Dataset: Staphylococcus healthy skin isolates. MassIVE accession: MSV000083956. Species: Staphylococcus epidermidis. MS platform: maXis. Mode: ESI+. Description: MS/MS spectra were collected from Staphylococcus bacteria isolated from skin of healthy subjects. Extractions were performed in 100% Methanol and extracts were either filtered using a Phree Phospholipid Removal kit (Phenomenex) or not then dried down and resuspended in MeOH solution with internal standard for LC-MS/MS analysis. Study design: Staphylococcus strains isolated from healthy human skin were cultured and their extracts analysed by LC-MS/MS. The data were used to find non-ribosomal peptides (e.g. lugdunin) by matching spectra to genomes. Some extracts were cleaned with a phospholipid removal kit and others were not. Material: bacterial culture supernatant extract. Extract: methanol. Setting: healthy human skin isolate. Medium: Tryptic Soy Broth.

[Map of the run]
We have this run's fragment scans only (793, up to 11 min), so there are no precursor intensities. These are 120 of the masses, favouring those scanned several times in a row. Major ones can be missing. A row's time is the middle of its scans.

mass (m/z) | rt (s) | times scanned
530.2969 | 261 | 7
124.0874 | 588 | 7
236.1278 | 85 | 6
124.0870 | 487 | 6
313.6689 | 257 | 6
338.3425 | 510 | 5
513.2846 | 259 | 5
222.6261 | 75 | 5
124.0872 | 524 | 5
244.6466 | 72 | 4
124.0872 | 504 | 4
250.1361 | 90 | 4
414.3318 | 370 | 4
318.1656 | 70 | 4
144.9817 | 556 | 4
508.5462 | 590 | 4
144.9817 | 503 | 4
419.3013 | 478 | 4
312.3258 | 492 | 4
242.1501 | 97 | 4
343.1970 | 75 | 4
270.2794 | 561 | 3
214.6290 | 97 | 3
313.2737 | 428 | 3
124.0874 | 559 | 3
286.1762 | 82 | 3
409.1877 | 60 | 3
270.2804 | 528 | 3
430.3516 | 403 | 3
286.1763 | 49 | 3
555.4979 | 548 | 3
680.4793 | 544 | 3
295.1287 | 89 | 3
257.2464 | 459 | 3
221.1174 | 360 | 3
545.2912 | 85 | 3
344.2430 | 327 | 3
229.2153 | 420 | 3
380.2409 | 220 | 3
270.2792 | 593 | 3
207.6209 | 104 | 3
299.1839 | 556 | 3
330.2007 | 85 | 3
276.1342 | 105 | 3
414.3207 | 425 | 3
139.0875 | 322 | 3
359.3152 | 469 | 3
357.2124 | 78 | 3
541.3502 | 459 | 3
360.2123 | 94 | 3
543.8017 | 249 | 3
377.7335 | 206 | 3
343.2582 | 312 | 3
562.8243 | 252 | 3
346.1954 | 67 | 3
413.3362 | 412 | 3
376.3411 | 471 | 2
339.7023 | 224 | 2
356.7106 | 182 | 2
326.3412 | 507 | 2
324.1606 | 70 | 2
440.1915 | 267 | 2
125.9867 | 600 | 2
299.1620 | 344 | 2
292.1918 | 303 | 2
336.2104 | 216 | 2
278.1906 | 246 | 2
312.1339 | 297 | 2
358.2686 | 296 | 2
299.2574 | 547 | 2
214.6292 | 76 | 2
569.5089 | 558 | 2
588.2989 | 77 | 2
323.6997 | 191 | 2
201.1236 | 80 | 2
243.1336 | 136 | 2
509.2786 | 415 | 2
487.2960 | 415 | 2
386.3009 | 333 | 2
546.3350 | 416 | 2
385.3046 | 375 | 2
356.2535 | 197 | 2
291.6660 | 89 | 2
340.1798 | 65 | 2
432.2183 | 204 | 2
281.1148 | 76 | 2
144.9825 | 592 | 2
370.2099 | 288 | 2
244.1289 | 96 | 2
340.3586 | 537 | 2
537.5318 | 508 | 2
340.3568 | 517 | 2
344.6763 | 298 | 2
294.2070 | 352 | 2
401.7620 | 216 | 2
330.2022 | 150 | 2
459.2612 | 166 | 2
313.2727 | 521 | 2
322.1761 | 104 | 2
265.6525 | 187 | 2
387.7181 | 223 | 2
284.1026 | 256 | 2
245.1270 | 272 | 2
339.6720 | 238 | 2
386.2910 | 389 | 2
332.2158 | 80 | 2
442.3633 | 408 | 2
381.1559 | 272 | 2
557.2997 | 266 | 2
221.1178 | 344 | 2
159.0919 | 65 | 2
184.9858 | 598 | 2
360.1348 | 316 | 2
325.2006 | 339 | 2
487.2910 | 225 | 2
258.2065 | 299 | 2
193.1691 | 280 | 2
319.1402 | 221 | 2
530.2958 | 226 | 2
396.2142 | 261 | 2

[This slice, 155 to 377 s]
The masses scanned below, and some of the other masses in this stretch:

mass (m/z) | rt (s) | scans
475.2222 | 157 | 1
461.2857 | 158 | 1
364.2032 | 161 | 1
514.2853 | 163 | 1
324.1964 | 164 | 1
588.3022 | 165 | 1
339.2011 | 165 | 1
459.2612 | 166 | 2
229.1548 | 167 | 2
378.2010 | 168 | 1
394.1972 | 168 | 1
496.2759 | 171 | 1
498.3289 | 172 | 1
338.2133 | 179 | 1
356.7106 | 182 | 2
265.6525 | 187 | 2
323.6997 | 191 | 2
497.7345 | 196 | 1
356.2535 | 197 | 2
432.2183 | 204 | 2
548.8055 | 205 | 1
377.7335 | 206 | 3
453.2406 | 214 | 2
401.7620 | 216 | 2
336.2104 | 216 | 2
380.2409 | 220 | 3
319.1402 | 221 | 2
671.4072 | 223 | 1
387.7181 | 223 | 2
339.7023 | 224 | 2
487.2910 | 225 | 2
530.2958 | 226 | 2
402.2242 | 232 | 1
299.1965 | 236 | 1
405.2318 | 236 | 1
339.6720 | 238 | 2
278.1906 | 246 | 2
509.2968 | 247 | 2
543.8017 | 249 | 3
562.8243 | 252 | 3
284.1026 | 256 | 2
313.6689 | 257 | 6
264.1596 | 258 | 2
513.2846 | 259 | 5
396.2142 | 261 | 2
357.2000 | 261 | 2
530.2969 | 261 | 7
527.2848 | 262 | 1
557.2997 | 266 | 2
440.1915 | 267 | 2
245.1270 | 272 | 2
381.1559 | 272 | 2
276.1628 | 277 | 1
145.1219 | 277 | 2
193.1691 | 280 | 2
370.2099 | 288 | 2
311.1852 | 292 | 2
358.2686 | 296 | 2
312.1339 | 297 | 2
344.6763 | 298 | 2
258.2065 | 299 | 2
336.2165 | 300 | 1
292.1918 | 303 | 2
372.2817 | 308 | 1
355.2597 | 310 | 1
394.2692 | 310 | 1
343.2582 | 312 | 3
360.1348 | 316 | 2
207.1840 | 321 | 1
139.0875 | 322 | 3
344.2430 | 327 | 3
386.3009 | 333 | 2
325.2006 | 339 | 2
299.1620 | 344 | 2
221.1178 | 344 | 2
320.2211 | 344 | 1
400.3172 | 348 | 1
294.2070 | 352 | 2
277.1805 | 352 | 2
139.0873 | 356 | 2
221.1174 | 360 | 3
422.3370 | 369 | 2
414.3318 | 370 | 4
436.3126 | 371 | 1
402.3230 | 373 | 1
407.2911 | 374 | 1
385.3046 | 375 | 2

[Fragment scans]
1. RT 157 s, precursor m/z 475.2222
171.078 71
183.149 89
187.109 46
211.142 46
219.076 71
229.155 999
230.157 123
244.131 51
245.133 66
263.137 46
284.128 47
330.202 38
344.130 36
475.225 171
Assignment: Ion C20H35N4O7S+, likely [M+H]+ of C20H34N4O7S; structure open. A better scan would help confirm this. Confidence 0.91.
Peaks:
  171.078 C7H11N2O3+
  183.149 C10H19N2O+
  219.076 C11H11N2O3+
  229.155 C11H21N2O3+
  475.225 C20H35N4O7S+ (precursor)
Possible structures for C20H34N4O7S [M+H]+ (probability):
  CCC(C)C(NC(=O)C1CCCN1C(=O)C(CCSC)NC(=O)C(N)CC(=O)O)C(=O)O (in silico) 0.10
  CSCCC(NC(=O)C(N)CC(=O)O)C(=O)N1CCCC1C(=O)NC(CC(C)C)C(=O)O (in silico) 0.03
  something else 0.87

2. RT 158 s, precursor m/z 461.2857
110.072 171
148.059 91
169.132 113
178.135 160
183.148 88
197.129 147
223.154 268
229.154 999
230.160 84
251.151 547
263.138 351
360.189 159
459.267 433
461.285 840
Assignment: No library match. Tentative formulas, best first: C22H41N2O8+, score 0.13.

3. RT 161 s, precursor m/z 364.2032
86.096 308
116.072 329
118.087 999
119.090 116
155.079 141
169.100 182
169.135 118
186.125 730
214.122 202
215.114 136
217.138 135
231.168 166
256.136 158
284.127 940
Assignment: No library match. No formula scored well. Low-mass fragments fit 118.087 C5H12NO2+, 116.072 C5H10NO2+, 86.096 C5H12N+. Possible markers: 86.096 (leucine or isoleucine immonium).

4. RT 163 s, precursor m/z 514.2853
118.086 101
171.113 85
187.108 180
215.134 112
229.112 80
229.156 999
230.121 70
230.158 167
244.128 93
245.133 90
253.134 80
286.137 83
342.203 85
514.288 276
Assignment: Ion C23H40N5O8+, likely [M+H]+ of C23H39N5O8; structure open. A better scan would help confirm this. Confidence 0.89.
Peaks:
  118.086 C5H12NO2+
  171.113 C8H15N2O2+
  187.108 C8H15N2O3+
  229.112 C5H17N4O6+
  229.156 C11H21N2O3+
  244.128 C10H18N3O4+
  245.133 C19H17+
  253.134 C16H17N2O+
  514.288 C23H40N5O8+ (precursor)

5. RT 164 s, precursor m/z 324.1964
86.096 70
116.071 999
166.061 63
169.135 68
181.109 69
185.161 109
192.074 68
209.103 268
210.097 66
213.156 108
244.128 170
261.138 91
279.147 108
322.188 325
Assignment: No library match. No formula scored well. Low-mass fragments fit 169.135 C9H17N2O+, 116.071 C5H10NO2+, 86.096 C5H12N+.

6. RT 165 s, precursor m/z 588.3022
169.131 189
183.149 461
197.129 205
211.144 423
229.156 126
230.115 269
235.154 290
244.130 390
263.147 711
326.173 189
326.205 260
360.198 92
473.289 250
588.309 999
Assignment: Ion C29H42N5O8+, likely [M+H]+ of C29H41N5O8; structure open. A better scan would help confirm this. Confidence 0.72.
Peaks:
  183.149 C10H19N2O+
  197.129 C10H17N2O2+
  211.144 C11H19N2O2+
  244.130 C10H18N3O4+
  263.147 C12H23O6+
  588.309 C29H42N5O8+ (precursor)

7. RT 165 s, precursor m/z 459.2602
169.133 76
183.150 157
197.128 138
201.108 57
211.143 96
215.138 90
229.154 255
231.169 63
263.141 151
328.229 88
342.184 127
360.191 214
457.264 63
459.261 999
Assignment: Tentative composition C21H39N4O5S+. Confidence 0.56.
Peaks:
  169.133 C9H17N2O+
  183.150 C10H19N2O+
  197.128 C10H17N2O2+
  211.143 C11H19N2O2+
  215.138 C10H19N2O3+
  229.154 C11H21N2O3+
  231.169 C11H23N2O3+
  328.229 C18H34NO2S+
  342.184 C16H28N3O3S+
  360.191 C16H30N3O4S+ loss of C5H9NO
  459.261 C21H39N4O5S+ (precursor)

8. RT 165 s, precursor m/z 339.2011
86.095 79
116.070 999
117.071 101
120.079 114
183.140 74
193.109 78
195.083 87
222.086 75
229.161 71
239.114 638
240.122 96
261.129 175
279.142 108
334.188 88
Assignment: Tentative composition C16H27N4O4+. Confidence 0.77.
Peaks:
  86.095 C5H12N+
  116.070 C5H10NO2+
  120.079 C8H10N+
  183.140 C11H19O2+
  193.109 C9H13N4O+
  222.086 C10H12N3O3+
  239.114 C10H15N4O3+
  240.122 C12H18NO4+ loss of C4H9N3
  279.142 C13H19N4O3+ loss of C3H8O

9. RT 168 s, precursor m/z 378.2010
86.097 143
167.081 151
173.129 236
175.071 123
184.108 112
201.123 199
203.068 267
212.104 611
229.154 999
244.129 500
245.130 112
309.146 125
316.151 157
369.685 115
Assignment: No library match. Tentative formulas, best first: C19H28N3O5+, score 0.14. Low-mass fragments fit 86.097 C5H12N+.

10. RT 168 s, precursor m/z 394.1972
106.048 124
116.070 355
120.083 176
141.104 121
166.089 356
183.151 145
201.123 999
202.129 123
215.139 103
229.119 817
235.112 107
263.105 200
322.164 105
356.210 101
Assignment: Tentative composition C19H28N3O6+. Confidence 0.58.
Peaks:
  106.048 C3H8NO3+
  116.070 C5H10NO2+
  183.151 C10H19N2O+
  201.123 C9H17N2O3+
  215.139 C10H19N2O3+
  235.112 C17H15O+
  322.164 C17H24NO5+ loss of C2H4N2O
Possible structures for C19H27N3O6 [M+H]+ (probability):
  Asp-Leu-Phe, CC(C)CC(NC(=O)C(N)CC(=O)O)C(=O)NC(Cc1ccccc1)C(=O)O 0.14
  Glu-Val-Phe, CC(C)C(NC(=O)C(N)CCC(=O)O)C(=O)NC(Cc1ccccc1)C(=O)O 0.10
  Asp-Ile-Phe, CCC(C)C(NC(=O)C(N)CC(=O)O)C(=O)NC(Cc1ccccc1)C(=O)O 0.05
  something else 0.71

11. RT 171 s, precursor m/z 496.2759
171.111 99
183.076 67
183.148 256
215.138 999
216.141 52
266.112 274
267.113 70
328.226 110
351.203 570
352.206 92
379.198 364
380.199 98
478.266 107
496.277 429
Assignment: Tentative composition C23H38N5O7+. Confidence 0.68.
Peaks:
  183.076 C8H11N2O3+
  215.138 C10H19N2O3+
  379.198 C18H27N4O5+
  478.266 C23H36N5O6+ loss of H2O
  496.277 C23H38N5O7+ (precursor)

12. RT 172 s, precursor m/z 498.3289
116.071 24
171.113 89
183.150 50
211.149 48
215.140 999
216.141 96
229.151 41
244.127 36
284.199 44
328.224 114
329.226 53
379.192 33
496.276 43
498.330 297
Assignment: Ion C24H44N5O6+, likely [M+H]+ of C24H43N5O6; structure open. Confidence 0.84.
Peaks:
  171.113 C8H15N2O2+
  183.150 C10H19N2O+
  211.149 C16H19+
  215.140 C10H19N2O3+
  284.199 C14H26N3O3+
  498.330 C24H44N5O6+ (precursor)

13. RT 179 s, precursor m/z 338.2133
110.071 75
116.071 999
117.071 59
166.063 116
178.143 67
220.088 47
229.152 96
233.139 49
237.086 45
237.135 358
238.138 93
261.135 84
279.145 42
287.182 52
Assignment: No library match. Tentative formulas, best first: C15H32NO7+, score 0.09. Low-mass fragments fit 116.071 C5H10NO2+.

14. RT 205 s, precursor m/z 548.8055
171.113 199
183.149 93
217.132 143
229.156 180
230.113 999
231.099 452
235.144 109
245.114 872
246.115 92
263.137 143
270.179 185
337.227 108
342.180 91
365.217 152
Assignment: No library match. No formula scored well.

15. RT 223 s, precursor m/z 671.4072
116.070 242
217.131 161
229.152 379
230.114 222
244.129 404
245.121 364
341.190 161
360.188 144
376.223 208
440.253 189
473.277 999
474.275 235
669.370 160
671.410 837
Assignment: Tentative composition C35H55N6O7+. A better scan would help confirm this. Confidence 0.70.
Peaks:
  116.070 C5H10NO2+
  229.152 C11H21N2O3+
  230.114 C9H16N3O4+
  244.129 C10H18N3O4+
  671.410 C35H55N6O7+ (precursor)
Possible structures for C35H54N6O7 [M+H]+ (probability):
  CC(C)CC(NC(=O)C(Cc1ccccc1)NC(=O)C1CCCN1C(=O)C1CCCN1C(=O)C(NC(=O)C(N)C(C)C)C(C)C)C(=O)O 0.36
  CCC(C)C(NC(=O)C(Cc1ccccc1)NC(=O)C1CCCN1C(=O)C1CCCN1C(=O)C(NC(=O)C(N)C(C)C)C(C)C)C(=O)O (in silico) 0.03
  something else 0.61

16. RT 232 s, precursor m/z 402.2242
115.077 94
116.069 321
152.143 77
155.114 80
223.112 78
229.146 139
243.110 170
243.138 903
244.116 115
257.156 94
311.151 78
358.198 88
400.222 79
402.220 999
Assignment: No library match. No formula scored well. Low-mass fragments fit 116.069 C5H10NO2+.

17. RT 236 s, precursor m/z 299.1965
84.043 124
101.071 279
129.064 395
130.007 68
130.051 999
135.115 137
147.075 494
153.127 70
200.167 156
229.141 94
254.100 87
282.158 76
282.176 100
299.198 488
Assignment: Ion C15H27N2O4+, likely [M+H]+ of C15H26N2O4; structure open. Confidence 0.96. Likely class: Carboxylic acids and derivatives.
Peaks:
  84.043 C4H6NO+
  101.071 C4H9N2O+
  129.064 C5H9N2O2+
  130.051 C5H8NO3+
  135.115 C10H15+
  147.075 C5H11N2O3+
  153.127 C10H17O+
  229.141 C12H21O4+ loss of C3H6N2
  299.198 C15H27N2O4+ (precursor)

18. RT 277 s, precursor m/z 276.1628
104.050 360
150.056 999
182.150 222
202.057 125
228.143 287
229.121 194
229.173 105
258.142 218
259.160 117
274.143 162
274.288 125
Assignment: Tentative composition C13H26NO3S+. A better scan would help confirm this.

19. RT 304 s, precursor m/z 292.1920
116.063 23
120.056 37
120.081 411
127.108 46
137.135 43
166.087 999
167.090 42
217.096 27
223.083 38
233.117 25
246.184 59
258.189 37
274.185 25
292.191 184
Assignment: Ion C17H26NO3+, likely [M+H]+ of C17H25NO3; structure open. Confidence 0.96. Likely class: Carboxylic acids and derivatives.
Peaks:
  120.081 C8H10N+
  166.087 C9H12NO2+
  246.184 C16H24NO+ loss of CH2O2
  292.191 C17H26NO3+ (precursor)
Possible structures for C17H25NO3 [M+H]+ (probability):
  Phe-C8:0, CCCCCCCC(=O)NC(Cc1ccccc1)C(=O)O 0.19
  something else 0.81

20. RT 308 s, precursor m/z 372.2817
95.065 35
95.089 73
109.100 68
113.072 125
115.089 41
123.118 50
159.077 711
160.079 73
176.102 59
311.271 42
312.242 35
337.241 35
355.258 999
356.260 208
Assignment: Ion C19H38N3O4+, likely [M+H]+ of C19H37N3O4; structure open. Confidence 0.95. Likely class: Carboxylic acids and derivatives.
Peaks:
  109.100 C8H13+
  113.072 C5H9N2O+
  123.118 C9H15+
  159.077 C6H11N2O3+
  176.102 C6H14N3O3+
  311.271 C18H35N2O2+ loss of CH3NO2
  355.258 C19H35N2O4+ loss of NH3

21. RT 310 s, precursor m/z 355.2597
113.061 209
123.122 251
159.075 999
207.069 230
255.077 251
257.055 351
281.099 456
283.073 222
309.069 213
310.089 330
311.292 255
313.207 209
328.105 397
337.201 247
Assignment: Ion formula C19H35N2O4+; adduct and structure open. Another ion of the same compound would help confirm this. Some main peaks are unassigned, so the spectrum may be mixed.

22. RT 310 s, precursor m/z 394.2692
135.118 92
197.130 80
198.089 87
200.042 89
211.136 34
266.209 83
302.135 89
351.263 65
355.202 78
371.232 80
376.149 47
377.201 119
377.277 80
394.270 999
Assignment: Ion formula C19H37N3NaO4+; adduct and structure open. Another ion of the same compound would help confirm this.

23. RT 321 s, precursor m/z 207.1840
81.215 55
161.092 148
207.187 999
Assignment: Tentative composition C13H23N2+. A better scan would help confirm this.

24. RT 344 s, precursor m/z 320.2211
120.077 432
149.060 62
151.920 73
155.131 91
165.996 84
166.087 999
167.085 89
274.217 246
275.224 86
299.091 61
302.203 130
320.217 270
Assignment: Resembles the [M+H]+ spectrum of nateglinide (CC(C)C1CCC(C(=O)NC(Cc2ccccc2)C(=O)O)CC1, m/z 318.2064); the precursor differs by +H2. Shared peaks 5, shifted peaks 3. Ion C19H30NO3+, neutral C19H29NO3. The scaffold is a hypothesis.
Peaks:
  149.060 C9H9O2+
  166.087 C9H12NO2+
  167.085 C13H11+
  274.217 C18H28NO+ loss of CH2O2

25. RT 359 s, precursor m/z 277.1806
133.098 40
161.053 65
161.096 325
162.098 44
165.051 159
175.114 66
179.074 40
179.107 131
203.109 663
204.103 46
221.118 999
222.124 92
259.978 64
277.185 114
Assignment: Ion formula C17H25O3+; adduct and structure open. Confidence 1.00.
Peaks:
  161.096 C11H13O+
  179.107 C11H15O2+ loss of C6H10O
  203.109 C13H15O2+ loss of C4H10O
  221.118 C13H17O3+ loss of C4H8
Possible structures for C17H24O3 [M+H]+ (probability):
  CC(C)(C)C1=CC(=CC(=O)CO)C=C(C(C)(C)C)C1=O 0.10
  something else 0.90

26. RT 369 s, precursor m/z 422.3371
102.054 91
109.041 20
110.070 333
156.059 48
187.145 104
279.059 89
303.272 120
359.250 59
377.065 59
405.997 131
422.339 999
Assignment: Ion C24H44N3O3+, likely [M+H]+ of C24H43N3O3; structure open. Confidence 0.71. Likely class: Carboxylic acids and derivatives. A better scan would help confirm this.
Peaks:
  102.054 C4H8NO2+
  109.041 C5H5N2O+
  110.070 C5H8N3+
  187.145 C9H19N2O2+
  422.339 C24H44N3O3+ (precursor)

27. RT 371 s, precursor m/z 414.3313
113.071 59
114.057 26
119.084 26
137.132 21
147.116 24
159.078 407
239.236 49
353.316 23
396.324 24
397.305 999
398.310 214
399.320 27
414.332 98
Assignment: Ion C22H44N3O4+, likely [M+H]+ of C22H43N3O4; structure open. Confidence 0.96. Likely class: Carboxylic acids and derivatives.
Peaks:
  113.071 C5H9N2O+
  239.236 C16H31O+
  397.305 C22H41N2O4+ loss of NH3
  414.332 C22H44N3O4+ (precursor)
Possible structures for C22H43N3O4 [M+H]+ (probability):
  Citrulline-C16:0, CCCCCCCCCCCCCCCC(=O)NC(CCCNC(N)=O)C(=O)O (in silico) 0.17
  something else 0.83

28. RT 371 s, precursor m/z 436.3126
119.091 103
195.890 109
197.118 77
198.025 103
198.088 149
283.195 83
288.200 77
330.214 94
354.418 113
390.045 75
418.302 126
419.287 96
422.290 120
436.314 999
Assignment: Comes out with scan 27, and the two masses fit one molecule, C22H43N3O4, as [M+H]+ there and [M+Na]+ here. The ion is then C22H43N3NaO4+.

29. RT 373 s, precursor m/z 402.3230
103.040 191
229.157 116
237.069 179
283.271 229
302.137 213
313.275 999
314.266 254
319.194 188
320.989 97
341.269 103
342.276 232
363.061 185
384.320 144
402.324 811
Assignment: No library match. Tentative formulas, best first: C22H44NO5+, score 0.22.

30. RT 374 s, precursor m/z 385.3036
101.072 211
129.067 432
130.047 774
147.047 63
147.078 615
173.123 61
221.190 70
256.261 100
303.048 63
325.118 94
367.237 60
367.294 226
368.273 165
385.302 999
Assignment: Ion formula C21H41N2O4+; adduct and structure open. Confidence 0.98. Likely class: Carboxylic acids and derivatives.
Peaks:
  101.072 C4H9N2O+
  129.067 C5H9N2O2+
  147.078 C5H11N2O3+
  221.190 C15H25O+
  256.261 C16H34NO+
  367.294 C21H39N2O3+ loss of H2O
  385.302 C21H41N2O4+ (precursor)

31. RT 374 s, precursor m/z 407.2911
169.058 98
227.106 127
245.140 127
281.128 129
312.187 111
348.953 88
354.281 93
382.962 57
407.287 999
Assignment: Tentative composition C21H40N2NaO4+. Another ion of the same compound would help confirm this.

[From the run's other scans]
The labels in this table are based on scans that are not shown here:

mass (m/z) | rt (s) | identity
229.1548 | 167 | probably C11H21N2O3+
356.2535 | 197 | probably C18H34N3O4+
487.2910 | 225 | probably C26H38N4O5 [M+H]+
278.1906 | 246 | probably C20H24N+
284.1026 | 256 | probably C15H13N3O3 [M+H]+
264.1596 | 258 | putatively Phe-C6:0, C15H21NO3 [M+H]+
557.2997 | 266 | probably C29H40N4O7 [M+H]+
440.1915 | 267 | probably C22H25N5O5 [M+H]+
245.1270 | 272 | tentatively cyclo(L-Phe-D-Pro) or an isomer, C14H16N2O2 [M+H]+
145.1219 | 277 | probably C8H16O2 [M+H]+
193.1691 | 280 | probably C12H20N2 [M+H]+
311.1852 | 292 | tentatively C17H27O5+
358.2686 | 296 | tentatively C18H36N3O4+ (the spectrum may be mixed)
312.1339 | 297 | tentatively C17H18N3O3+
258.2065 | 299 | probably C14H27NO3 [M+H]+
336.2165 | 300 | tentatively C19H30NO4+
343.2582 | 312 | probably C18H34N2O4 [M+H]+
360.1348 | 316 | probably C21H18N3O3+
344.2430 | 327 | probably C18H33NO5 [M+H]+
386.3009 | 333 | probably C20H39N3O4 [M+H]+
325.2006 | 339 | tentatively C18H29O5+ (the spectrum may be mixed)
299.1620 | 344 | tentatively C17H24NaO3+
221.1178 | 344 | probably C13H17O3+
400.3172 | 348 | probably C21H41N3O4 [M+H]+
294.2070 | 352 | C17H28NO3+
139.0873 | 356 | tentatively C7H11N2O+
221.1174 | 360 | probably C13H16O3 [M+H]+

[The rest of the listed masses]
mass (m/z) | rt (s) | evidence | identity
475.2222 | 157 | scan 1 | probably C20H34N4O7S [M+H]+
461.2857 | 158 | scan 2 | no label
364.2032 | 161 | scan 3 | no label
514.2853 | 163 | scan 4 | probably C23H39N5O8 [M+H]+
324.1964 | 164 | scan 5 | no label
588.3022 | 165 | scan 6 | probably C29H41N5O8 [M+H]+
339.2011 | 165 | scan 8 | tentatively C16H27N4O4+
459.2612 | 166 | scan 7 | tentatively C21H39N4O5S+
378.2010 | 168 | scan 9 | no label
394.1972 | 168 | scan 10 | tentatively C19H28N3O6+
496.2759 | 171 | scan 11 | tentatively C23H38N5O7+
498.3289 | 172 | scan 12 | probably C24H43N5O6 [M+H]+
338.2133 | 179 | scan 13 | no label
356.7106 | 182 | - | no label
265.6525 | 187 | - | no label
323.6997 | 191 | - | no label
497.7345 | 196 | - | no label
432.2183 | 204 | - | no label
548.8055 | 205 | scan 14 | no label
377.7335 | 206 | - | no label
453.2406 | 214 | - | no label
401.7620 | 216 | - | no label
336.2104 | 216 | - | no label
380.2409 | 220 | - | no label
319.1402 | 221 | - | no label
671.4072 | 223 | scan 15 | tentatively C35H55N6O7+
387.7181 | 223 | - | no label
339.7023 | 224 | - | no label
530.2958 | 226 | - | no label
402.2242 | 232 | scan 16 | no label
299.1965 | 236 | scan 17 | probably C15H26N2O4 [M+H]+
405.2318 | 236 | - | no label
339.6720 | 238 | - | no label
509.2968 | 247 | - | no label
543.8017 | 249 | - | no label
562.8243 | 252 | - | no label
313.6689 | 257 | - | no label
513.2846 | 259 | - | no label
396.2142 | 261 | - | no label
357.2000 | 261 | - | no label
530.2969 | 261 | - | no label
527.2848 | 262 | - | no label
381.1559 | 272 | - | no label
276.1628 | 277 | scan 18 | tentatively C13H26NO3S+
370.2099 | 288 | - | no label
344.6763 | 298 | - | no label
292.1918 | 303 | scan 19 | probably C17H25NO3 [M+H]+
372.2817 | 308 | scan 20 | probably C19H37N3O4 [M+H]+
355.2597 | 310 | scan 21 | probably C19H35N2O4+ (the spectrum may be mixed)
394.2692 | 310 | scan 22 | probably C19H37N3NaO4+
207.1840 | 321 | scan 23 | tentatively C13H23N2+
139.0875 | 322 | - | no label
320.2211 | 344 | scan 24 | probably C19H29NO3 [M+H]+
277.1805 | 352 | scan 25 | C17H25O3+
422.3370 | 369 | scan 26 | probably C24H43N3O3 [M+H]+
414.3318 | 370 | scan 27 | probably C22H43N3O4 [M+H]+
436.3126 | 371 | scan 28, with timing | probably [M+Na]+ of the molecule that gives 414.3318 (C22H43N3O4)
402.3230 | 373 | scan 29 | no label
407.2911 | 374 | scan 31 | tentatively C21H40N2NaO4+
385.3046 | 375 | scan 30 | C21H41N2O4+

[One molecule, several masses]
- At 370 s, 2 masses probably come from one molecule, C22H43N3O4: 414.3318 [M+H]+ and 436.3126 [M+Na]+.